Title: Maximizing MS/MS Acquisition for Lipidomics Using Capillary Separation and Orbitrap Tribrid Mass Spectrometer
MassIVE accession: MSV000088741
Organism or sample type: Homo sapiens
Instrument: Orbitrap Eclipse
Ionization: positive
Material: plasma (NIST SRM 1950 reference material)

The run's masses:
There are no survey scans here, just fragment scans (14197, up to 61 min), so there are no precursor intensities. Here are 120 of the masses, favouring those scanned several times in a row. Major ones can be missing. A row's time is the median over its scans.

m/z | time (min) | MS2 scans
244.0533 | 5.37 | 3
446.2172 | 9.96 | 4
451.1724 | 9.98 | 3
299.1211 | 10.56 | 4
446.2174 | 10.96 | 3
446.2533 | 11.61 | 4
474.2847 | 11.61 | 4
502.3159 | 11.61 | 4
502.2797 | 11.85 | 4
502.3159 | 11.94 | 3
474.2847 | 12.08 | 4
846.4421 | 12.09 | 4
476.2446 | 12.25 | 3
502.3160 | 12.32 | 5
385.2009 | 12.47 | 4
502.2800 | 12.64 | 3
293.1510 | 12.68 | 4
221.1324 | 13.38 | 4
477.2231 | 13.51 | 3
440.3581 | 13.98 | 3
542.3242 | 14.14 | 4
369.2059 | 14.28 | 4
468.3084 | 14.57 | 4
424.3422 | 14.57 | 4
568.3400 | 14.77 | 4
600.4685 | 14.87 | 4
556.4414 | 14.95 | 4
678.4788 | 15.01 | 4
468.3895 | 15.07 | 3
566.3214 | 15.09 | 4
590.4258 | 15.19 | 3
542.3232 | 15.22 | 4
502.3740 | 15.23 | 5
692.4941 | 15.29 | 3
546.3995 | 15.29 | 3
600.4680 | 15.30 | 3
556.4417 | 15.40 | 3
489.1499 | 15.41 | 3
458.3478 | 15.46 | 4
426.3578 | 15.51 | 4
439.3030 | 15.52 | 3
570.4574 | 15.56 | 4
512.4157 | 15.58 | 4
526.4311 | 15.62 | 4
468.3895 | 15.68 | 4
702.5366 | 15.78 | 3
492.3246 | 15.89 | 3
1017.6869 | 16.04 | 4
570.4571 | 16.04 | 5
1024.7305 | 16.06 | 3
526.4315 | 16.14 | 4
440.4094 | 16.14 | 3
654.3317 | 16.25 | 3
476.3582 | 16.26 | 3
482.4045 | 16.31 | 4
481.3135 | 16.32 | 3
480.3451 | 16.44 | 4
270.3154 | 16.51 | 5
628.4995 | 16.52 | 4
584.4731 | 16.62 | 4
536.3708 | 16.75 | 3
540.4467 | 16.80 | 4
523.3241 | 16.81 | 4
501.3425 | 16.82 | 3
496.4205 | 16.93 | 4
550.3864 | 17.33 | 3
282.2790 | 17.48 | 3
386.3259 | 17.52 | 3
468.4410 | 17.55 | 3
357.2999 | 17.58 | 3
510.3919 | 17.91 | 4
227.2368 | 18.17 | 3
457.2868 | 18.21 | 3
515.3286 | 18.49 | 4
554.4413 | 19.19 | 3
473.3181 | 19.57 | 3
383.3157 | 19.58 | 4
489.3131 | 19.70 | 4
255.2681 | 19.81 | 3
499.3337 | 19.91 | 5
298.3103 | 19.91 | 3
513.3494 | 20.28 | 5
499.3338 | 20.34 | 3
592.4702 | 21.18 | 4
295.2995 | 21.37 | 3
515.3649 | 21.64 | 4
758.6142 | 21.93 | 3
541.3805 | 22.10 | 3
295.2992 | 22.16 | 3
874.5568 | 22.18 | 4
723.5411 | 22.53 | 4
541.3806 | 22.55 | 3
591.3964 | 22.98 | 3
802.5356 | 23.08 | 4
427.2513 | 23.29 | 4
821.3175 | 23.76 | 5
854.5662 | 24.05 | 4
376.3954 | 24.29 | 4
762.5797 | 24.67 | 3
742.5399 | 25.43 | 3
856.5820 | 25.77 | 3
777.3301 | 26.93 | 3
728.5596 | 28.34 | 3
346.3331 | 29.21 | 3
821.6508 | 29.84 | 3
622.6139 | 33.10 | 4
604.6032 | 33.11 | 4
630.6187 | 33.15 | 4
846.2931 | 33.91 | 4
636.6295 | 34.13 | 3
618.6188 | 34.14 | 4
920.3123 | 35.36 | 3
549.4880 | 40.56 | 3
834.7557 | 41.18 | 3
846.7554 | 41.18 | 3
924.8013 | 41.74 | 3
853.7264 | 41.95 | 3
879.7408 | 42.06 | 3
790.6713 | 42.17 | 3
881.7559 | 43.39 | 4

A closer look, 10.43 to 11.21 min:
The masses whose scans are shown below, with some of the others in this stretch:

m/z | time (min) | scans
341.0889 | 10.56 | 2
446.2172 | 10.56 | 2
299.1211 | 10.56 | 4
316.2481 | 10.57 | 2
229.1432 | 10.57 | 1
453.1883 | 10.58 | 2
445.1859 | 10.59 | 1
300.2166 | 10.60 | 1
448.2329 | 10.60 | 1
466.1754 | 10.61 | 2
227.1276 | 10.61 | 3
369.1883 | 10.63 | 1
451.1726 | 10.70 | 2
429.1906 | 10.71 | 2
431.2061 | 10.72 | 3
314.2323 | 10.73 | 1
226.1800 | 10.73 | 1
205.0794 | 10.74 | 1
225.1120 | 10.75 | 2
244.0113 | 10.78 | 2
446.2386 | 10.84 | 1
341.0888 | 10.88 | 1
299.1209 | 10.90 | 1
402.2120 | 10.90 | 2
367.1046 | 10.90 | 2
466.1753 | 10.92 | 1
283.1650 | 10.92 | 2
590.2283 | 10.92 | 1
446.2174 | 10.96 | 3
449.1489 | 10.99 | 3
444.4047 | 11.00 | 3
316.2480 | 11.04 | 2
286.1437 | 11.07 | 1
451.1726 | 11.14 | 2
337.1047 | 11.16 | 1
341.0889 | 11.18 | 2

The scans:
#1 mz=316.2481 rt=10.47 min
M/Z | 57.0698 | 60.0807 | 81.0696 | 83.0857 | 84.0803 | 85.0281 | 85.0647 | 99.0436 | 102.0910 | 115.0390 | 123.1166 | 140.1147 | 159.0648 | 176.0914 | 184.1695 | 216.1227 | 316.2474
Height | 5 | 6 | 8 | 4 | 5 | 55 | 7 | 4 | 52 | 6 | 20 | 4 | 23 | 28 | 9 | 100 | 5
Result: Level 3: CAR 10:0 | C17H33NO4 | [M+H]+. The spectrum gives chain length, not branching or attachment site.
Peak formulas, by exact mass: 57.0698 C4H9+; 60.0807 C3H10N+; 81.0696 C6H9+; 83.0857 C6H11+; 84.0803 C5H10N+; 85.0281 C4H5O2+; 85.0647 C5H9O+; 99.0436 C5H7O2+; 102.0910 C5H12NO+; 115.0390 C5H7O3+; 123.1166 C9H15+ loss of C8H19NO4; 159.0648 C7H11O4+ loss of C10H23N; 176.0914 C7H14NO4+ loss of C10H20; 184.1695 C11H22NO+ loss of C6H12O3; 216.1227 C10H18NO4+ loss of C7H16; 316.2474 C17H34NO4+ precursor

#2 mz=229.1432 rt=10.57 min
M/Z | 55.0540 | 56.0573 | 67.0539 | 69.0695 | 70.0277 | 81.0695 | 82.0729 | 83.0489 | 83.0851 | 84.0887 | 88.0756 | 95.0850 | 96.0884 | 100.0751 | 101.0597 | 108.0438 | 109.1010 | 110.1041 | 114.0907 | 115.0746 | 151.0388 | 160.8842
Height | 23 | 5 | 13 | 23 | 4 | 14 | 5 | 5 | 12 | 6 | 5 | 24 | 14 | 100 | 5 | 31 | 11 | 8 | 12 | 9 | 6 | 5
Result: Tentative composition C12H21O4+. Another ion of the same compound would help confirm this. Some main peaks are unassigned, so the spectrum may be mixed.

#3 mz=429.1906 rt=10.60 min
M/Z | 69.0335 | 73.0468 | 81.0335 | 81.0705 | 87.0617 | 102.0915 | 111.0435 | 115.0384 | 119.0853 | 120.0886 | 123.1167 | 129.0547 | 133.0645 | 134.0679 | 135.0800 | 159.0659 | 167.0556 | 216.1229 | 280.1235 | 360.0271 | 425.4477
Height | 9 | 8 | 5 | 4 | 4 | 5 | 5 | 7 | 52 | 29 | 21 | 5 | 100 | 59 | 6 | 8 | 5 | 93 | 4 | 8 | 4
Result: Tentative composition C24H29O7+. Another ion of the same compound would help confirm this. Some main peaks are unassigned, so the spectrum may be mixed.

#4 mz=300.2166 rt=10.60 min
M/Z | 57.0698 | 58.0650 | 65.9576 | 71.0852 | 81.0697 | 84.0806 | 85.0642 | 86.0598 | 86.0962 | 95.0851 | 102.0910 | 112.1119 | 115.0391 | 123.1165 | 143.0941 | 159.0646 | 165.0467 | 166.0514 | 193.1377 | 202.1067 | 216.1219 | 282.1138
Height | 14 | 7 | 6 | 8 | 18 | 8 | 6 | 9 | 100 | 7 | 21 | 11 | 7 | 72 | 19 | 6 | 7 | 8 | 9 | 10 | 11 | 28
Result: Tentative composition C16H30NO4+. Confidence 0.78.
Peak formulas, by exact mass: 57.0698 C4H9+; 58.0650 C3H8N+; 71.0852 C5H11+; 81.0697 C6H9+; 84.0806 C5H10N+; 85.0642 C5H9O+; 86.0598 C4H8NO+; 86.0962 C5H12N+; 95.0851 C7H11+; 102.0910 C5H12NO+ loss of C11H18O3; 112.1119 C7H14N+ loss of C9H16O4; 115.0391 C5H7O3+ loss of C11H23NO; 123.1165 C9H15+ loss of C7H15NO4; 159.0646 C7H11O4+ loss of C9H19N; 202.1067 C9H16NO4+ loss of C7H14; 216.1219 C10H18NO4+ loss of C6H12
Structure candidates for C16H29NO4 [M+H]+, most likely first: CC(=O)CCC(=O)OC1CC(C)(C)N(CCO)C(C)(C)C1, p=4%; CCN1C(C)(C)CC(OC(=O)CCCC(=O)O)CC1(C)C (in silico), p=4%; CCN1C(C)(C)CC(OC(=O)CCC(=O)OC)CC1(C)C, p=3%; something else, p=89%

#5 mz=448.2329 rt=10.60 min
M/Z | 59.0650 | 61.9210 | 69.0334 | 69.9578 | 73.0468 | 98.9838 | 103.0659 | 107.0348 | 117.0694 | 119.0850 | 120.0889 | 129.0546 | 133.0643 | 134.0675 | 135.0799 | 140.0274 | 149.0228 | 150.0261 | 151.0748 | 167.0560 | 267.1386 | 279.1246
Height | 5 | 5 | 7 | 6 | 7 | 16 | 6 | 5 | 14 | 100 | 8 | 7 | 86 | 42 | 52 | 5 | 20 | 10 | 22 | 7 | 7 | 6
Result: Tentative composition C24H34NO7+. Confidence 0.68.
Peak formulas, by exact mass: 69.0334 C4H5O+; 117.0694 C9H9+; 119.0850 C9H11+; 129.0546 C6H9O3+; 133.0643 C9H9O+; 135.0799 C9H11O+; 149.0228 C8H5O3+; 151.0748 C9H11O2+

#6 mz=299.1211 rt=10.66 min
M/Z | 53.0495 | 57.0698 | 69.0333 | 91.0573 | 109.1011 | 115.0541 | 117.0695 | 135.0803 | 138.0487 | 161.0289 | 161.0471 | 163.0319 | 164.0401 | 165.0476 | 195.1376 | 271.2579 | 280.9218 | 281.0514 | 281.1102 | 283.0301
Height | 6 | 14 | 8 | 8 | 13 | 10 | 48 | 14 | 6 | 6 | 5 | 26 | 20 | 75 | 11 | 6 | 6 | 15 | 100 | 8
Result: Ion C17H19N2OS+, likely [M+H]+ of C17H18N2OS; structure open. Confidence 0.95. Likely class: Benzimidazoles.
Peak formulas, by exact mass: 57.0698 C4H9+; 69.0333 C4H5O+; 91.0573 C4H11S+; 109.1011 C8H13+ loss of C9H6N2OS; 115.0541 C9H7+ loss of C8H12N2OS; 117.0695 C9H9+ loss of C8H10N2OS; 135.0803 C9H11O+ loss of C8H8N2S; 163.0319 C8H7N2S+ loss of C9H12O; 164.0401 C8H8N2S+•; 165.0476 C8H9N2S+ loss of C9H10O; 281.1102 C17H17N2S+ loss of H2O
Structure candidates for C17H18N2OS [M+H]+, most likely first: Cc1ccc2nc(SCC(C)(O)c3ccccc3)[nH]c2c1, p=23%; something else, p=77%

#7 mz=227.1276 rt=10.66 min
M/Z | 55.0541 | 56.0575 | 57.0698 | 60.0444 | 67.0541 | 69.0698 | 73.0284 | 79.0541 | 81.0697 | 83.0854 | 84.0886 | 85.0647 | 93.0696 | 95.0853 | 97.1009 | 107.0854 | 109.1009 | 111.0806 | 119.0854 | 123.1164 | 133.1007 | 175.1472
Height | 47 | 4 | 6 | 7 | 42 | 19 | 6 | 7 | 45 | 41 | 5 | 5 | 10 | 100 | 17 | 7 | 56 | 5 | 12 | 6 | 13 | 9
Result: Ion C12H19O4+, likely [M+H]+ of C12H18O4; structure open. Confidence 0.86.
Peak formulas, by exact mass: 55.0541 C4H7+ loss of C8H12O4; 57.0698 C4H9+ loss of C8H10O4; 67.0541 C5H7+ loss of C7H12O4; 69.0698 C5H9+ loss of C7H10O4; 73.0284 C3H5O2+ loss of C9H14O2; 79.0541 C6H7+ loss of C6H12O4; 81.0697 C6H9+ loss of C6H10O4; 83.0854 C6H11+ loss of C6H8O4; 85.0647 C5H9O+ loss of C7H10O3; 93.0696 C7H9+ loss of C5H10O4; 95.0853 C7H11+ loss of C5H8O4; 97.1009 C7H13+ loss of C5H6O4; 107.0854 C8H11+ loss of C4H8O4; 109.1009 C8H13+ loss of C4H6O4; 111.0806 C7H11O+ loss of C5H8O3; 119.0854 C9H11+ loss of C3H8O4; 123.1164 C9H15+ loss of C3H4O4; 133.1007 C10H13+ loss of C2H6O4

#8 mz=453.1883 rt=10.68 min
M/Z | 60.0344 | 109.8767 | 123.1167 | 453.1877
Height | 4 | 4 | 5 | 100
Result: Tentative composition C24H30NaO7+. Another ion of the same compound would help confirm this.

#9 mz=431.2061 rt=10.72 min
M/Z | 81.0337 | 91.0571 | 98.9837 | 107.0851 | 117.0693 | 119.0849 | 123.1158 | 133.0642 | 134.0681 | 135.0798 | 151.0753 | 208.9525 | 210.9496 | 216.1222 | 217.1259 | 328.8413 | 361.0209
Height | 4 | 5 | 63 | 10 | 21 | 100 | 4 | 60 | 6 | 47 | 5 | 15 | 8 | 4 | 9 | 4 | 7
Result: Fragments with one fitting formula: 151.0753 C9H11O2+, 135.0798 C9H11O+, 119.0849 C9H11+, 117.0693 C9H9+, 107.0851 C8H11+. No formula scored well. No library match.

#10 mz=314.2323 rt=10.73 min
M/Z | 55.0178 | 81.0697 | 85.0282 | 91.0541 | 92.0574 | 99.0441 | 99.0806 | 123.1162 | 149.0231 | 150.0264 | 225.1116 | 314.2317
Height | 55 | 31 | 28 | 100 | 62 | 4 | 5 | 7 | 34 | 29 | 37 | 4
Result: Fragments with one fitting formula: 123.1162 C9H15+, 99.0806 C6H11O+, 91.0541 C7H7+, 85.0282 C4H5O2+, 81.0697 C6H9+, 55.0178 C3H3O+. Often a marker: 91.0541 (benzyl or tropylium); isomers are possible. No formula scored well. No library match.

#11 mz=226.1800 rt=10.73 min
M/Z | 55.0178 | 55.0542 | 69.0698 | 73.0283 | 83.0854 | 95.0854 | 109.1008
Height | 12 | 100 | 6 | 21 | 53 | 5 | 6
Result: Composition C13H24NO2+; not identified further. Confidence 0.95.
Peak formulas, by exact mass: 55.0178 C3H3O+ loss of C10H21NO; 55.0542 C4H7+ loss of C9H17NO2; 69.0698 C5H9+ loss of C8H15NO2; 73.0283 C3H5O2+ loss of C10H19N; 83.0854 C6H11+ loss of C7H13NO2; 95.0854 C7H11+ loss of C6H13NO2; 109.1008 C8H13+ loss of C5H11NO2

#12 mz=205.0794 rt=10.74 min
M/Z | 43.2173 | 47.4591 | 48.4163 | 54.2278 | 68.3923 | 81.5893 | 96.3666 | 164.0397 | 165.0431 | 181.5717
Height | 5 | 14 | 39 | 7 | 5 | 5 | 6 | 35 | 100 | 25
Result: Ion C11H13N2S+, likely [M+H]+ of C11H12N2S; structure open. Some main peaks are unassigned, so the spectrum may be mixed.

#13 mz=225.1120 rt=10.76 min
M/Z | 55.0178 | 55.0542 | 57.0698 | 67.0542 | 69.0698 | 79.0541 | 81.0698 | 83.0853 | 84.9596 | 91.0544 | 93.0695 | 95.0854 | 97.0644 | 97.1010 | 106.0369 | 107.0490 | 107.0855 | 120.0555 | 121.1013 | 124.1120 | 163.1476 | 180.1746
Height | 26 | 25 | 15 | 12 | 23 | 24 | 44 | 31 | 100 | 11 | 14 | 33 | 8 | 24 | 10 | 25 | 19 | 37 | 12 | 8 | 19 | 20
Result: Tentative composition C12H17O4+. Confidence 0.59.
Peak formulas, by exact mass: 55.0178 C3H3O+ loss of C9H14O3; 55.0542 C4H7+ loss of C8H10O4; 57.0698 C4H9+ loss of C8H8O4; 67.0542 C5H7+ loss of C7H10O4; 69.0698 C5H9+ loss of C7H8O4; 79.0541 C6H7+ loss of C6H10O4; 81.0698 C6H9+ loss of C6H8O4; 83.0853 C6H11+ loss of C6H6O4; 91.0544 C7H7+ loss of C5H10O4; 93.0695 C7H9+ loss of C5H8O4; 95.0854 C7H11+ loss of C5H6O4; 97.0644 C6H9O+ loss of C6H8O3; 97.1010 C7H13+ loss of C5H4O4; 107.0490 C7H7O+ loss of C5H10O3; 107.0855 C8H11+ loss of C4H6O4; 121.1013 C9H13+ loss of C3H4O4

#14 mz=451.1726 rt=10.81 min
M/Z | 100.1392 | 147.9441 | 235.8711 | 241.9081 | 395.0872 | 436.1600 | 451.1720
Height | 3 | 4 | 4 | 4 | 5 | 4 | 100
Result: Tentative composition C24H28NaO7+. Another ion of the same compound would help confirm this.

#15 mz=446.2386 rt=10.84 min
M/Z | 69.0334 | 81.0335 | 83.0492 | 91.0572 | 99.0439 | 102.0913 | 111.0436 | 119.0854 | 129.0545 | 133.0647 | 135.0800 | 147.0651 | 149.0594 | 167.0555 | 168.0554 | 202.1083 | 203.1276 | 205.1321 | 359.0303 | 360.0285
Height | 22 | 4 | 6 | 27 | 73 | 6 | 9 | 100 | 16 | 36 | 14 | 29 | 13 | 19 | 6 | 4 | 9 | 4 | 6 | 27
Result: Ion C21H36NO9+, likely [M+NH4]+ of C21H32O9; structure open. Confidence 0.72.
Peak formulas, by exact mass: 69.0334 C4H5O+; 81.0335 C5H5O+; 83.0492 C5H7O+; 99.0439 C5H7O2+; 111.0436 C6H7O2+; 119.0854 C9H11+; 129.0545 C6H9O3+; 133.0647 C9H9O+; 135.0800 C9H11O+; 147.0651 C6H11O4+; 149.0594 C9H9O2+; 167.0555 C5H11O6+; 203.1276 C10H19O4+

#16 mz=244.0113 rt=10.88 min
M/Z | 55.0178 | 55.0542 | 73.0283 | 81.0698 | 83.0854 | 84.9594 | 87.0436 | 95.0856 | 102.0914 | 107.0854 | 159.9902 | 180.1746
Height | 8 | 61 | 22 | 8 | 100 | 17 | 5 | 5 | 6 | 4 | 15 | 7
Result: Fragments with one fitting formula: 73.0283 C3H5O2+, 55.0178 C3H3O+. No formula scored well. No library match.

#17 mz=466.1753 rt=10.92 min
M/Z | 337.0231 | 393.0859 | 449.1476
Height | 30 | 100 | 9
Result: No formula scored well. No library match.

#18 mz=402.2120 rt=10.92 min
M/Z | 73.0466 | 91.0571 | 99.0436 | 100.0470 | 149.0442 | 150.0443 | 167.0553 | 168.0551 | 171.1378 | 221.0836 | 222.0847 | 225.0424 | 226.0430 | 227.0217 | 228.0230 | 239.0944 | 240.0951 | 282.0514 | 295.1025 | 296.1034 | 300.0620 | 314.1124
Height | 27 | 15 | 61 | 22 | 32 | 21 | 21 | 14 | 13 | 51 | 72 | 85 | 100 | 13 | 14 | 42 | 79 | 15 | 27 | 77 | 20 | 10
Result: Likely siloxane background ion. A better scan would help confirm this. Confidence 0.93.

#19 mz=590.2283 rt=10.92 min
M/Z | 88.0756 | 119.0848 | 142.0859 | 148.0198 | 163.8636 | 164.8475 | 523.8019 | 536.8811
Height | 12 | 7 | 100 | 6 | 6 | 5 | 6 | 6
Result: Fragments with one fitting formula: 142.0859 C7H12NO2+, 119.0848 C9H11+, 88.0756 C4H10NO+. Ranked ion formulas (unconfirmed): C22H40NO17+, score 0.39. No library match.

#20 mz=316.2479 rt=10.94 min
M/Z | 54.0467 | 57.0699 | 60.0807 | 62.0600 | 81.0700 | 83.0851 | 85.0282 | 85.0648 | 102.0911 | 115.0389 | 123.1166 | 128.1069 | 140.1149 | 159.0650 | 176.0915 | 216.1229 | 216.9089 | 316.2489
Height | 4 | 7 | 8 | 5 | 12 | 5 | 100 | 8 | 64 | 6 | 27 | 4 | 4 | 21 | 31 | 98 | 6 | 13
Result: Composition C17H34NO4+; not identified further. Confidence 0.94. Likely class: Fatty Acyls.
Peak formulas, by exact mass: 57.0699 C4H9+; 60.0807 C3H10N+; 62.0600 C2H8NO+; 81.0700 C6H9+; 83.0851 C6H11+; 85.0282 C4H5O2+; 85.0648 C5H9O+; 102.0911 C5H12NO+; 115.0389 C5H7O3+; 123.1166 C9H15+ loss of C8H19NO4; 128.1069 C7H14NO+ loss of C10H20O3; 159.0650 C7H11O4+ loss of C10H23N; 176.0915 C7H14NO4+ loss of C10H20; 216.1229 C10H18NO4+ loss of C7H16; 316.2489 C17H34NO4+ precursor

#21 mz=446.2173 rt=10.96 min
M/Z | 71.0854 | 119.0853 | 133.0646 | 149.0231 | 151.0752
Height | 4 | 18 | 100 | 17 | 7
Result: Ion C24H32NO7+, likely [M+NH4]+ of C24H28O7; structure open. Confidence 0.82.
Peak formulas, by exact mass: 71.0854 C5H11+; 119.0853 C9H11+; 133.0646 C9H9O+; 149.0231 C8H5O3+; 151.0752 C9H11O2+

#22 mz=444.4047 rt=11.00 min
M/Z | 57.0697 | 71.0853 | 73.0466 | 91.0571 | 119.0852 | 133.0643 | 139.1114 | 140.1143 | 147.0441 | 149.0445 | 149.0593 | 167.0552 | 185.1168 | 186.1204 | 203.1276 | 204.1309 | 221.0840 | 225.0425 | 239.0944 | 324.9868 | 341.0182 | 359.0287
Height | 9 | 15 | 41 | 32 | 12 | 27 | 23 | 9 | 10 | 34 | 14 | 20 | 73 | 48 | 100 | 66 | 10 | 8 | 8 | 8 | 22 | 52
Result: Ion C26H54NO4+, likely [M+NH4]+ of C26H50O4; structure open. Some main peaks are unassigned, so the spectrum may be mixed.

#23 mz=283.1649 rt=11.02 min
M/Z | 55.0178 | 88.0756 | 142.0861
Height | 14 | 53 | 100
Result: Tentative composition C14H23N2O4+. Confidence 0.74.
Peak formulas, by exact mass: 55.0178 C3H3O+; 88.0756 C4H10NO+ loss of C10H13NO3; 142.0861 C7H12NO2+ loss of C7H11NO2

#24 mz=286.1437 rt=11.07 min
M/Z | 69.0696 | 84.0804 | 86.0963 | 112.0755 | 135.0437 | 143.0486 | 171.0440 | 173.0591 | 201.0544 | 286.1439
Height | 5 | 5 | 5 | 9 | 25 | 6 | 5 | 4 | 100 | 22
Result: [M+H]+ of Piperine (C17H19NO3); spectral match. O=C(C=CC=Cc1ccc2c(c1)OCO2)N1CCCCC1 No standard was run, so an isomer is possible. Belongs to Alkaloids and derivatives.
Peak formulas, by exact mass: 69.0696 C5H9+; 84.0804 C5H10N+ tetrahydropyridinium (piperidine type); 86.0963 C5H12N+ from *N1CCCCC1; 112.0755 C6H10NO+ from *C(=O)N1CCCCC1; 135.0437 C8H7O2+ loss of C9H13NO; 143.0486 C10H7O+ loss of C7H13NO2; 171.0440 C11H7O2+ loss of C6H13NO; 173.0591 C11H9O2+ from *C=CC=Cc1ccc2c(c1)OCO2; 201.0544 C12H9O3+ from *C(=O)C=CC=Cc1ccc2c(c1)OCO2; 286.1439 C17H20NO3+ precursor

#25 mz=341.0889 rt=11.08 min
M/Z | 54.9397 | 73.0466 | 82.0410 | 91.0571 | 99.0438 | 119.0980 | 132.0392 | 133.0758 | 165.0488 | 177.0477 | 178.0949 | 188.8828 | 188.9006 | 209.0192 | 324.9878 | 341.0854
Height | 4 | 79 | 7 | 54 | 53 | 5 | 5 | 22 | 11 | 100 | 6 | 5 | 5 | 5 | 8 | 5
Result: Fragments with one fitting formula: 133.0758 C8H9N2+, 99.0438 C5H7O2+. No formula scored well. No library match.

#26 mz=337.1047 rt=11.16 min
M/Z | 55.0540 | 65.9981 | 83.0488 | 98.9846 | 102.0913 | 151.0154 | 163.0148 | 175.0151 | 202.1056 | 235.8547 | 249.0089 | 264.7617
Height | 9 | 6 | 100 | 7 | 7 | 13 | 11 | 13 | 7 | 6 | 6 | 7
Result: Fragments with one fitting formula: 102.0913 C5H12NO+, 83.0488 C5H7O+, 55.0540 C4H7+. No formula scored well. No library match.

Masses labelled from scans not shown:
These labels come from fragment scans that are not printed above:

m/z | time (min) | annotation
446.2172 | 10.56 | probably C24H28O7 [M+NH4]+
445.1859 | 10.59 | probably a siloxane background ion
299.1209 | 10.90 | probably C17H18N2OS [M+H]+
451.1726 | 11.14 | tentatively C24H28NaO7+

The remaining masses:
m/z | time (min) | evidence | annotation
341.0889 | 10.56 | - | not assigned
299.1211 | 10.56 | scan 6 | probably C17H18N2OS [M+H]+
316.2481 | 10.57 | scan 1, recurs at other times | CAR 10:0, C17H33NO4 [M+H]+ (perhaps background, or a peak's tail)
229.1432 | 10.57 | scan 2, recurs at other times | tentatively C12H21O4+ (the spectrum may be mixed) (perhaps background, or a peak's tail)
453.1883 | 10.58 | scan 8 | tentatively C24H30NaO7+
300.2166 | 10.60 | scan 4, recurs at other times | tentatively C16H30NO4+ (perhaps background, or a peak's tail)
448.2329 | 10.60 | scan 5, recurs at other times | tentatively C24H34NO7+ (perhaps background, or a peak's tail)
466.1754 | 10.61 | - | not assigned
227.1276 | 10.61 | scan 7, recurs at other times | probably C12H18O4 [M+H]+ (perhaps background, or a peak's tail)
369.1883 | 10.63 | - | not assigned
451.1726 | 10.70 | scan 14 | tentatively C24H28NaO7+
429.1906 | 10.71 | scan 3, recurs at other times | tentatively C24H29O7+ (the spectrum may be mixed) (perhaps background, or a peak's tail)
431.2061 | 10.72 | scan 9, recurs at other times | not assigned (perhaps background, or a peak's tail)
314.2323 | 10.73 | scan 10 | not assigned
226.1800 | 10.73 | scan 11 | C13H24NO2+
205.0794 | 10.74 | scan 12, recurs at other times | probably C11H12N2S [M+H]+ (the spectrum may be mixed) (perhaps background, or a peak's tail)
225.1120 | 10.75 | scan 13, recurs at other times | tentatively C12H17O4+ (perhaps background, or a peak's tail)
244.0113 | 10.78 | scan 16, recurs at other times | not assigned (perhaps background, or a peak's tail)
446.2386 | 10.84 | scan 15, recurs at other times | probably C21H32O9 [M+NH4]+ (perhaps background, or a peak's tail)
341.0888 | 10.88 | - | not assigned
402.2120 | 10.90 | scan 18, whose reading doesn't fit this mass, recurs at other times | not assigned (perhaps background, or a peak's tail)
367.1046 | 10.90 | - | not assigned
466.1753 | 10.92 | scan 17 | not assigned
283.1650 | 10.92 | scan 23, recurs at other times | tentatively C14H23N2O4+ (perhaps background, or a peak's tail)
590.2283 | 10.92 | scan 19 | not assigned
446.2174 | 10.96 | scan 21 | probably C24H28O7 [M+NH4]+
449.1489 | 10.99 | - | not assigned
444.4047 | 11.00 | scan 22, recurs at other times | probably C26H50O4 [M+NH4]+ (the spectrum may be mixed) (perhaps background, or a peak's tail)
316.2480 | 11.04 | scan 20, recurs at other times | C17H34NO4+ (perhaps background, or a peak's tail)
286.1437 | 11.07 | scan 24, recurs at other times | putatively Piperine, C17H19NO3 [M+H]+ (perhaps background, or a peak's tail)
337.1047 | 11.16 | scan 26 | not assigned
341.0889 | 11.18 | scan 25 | not assigned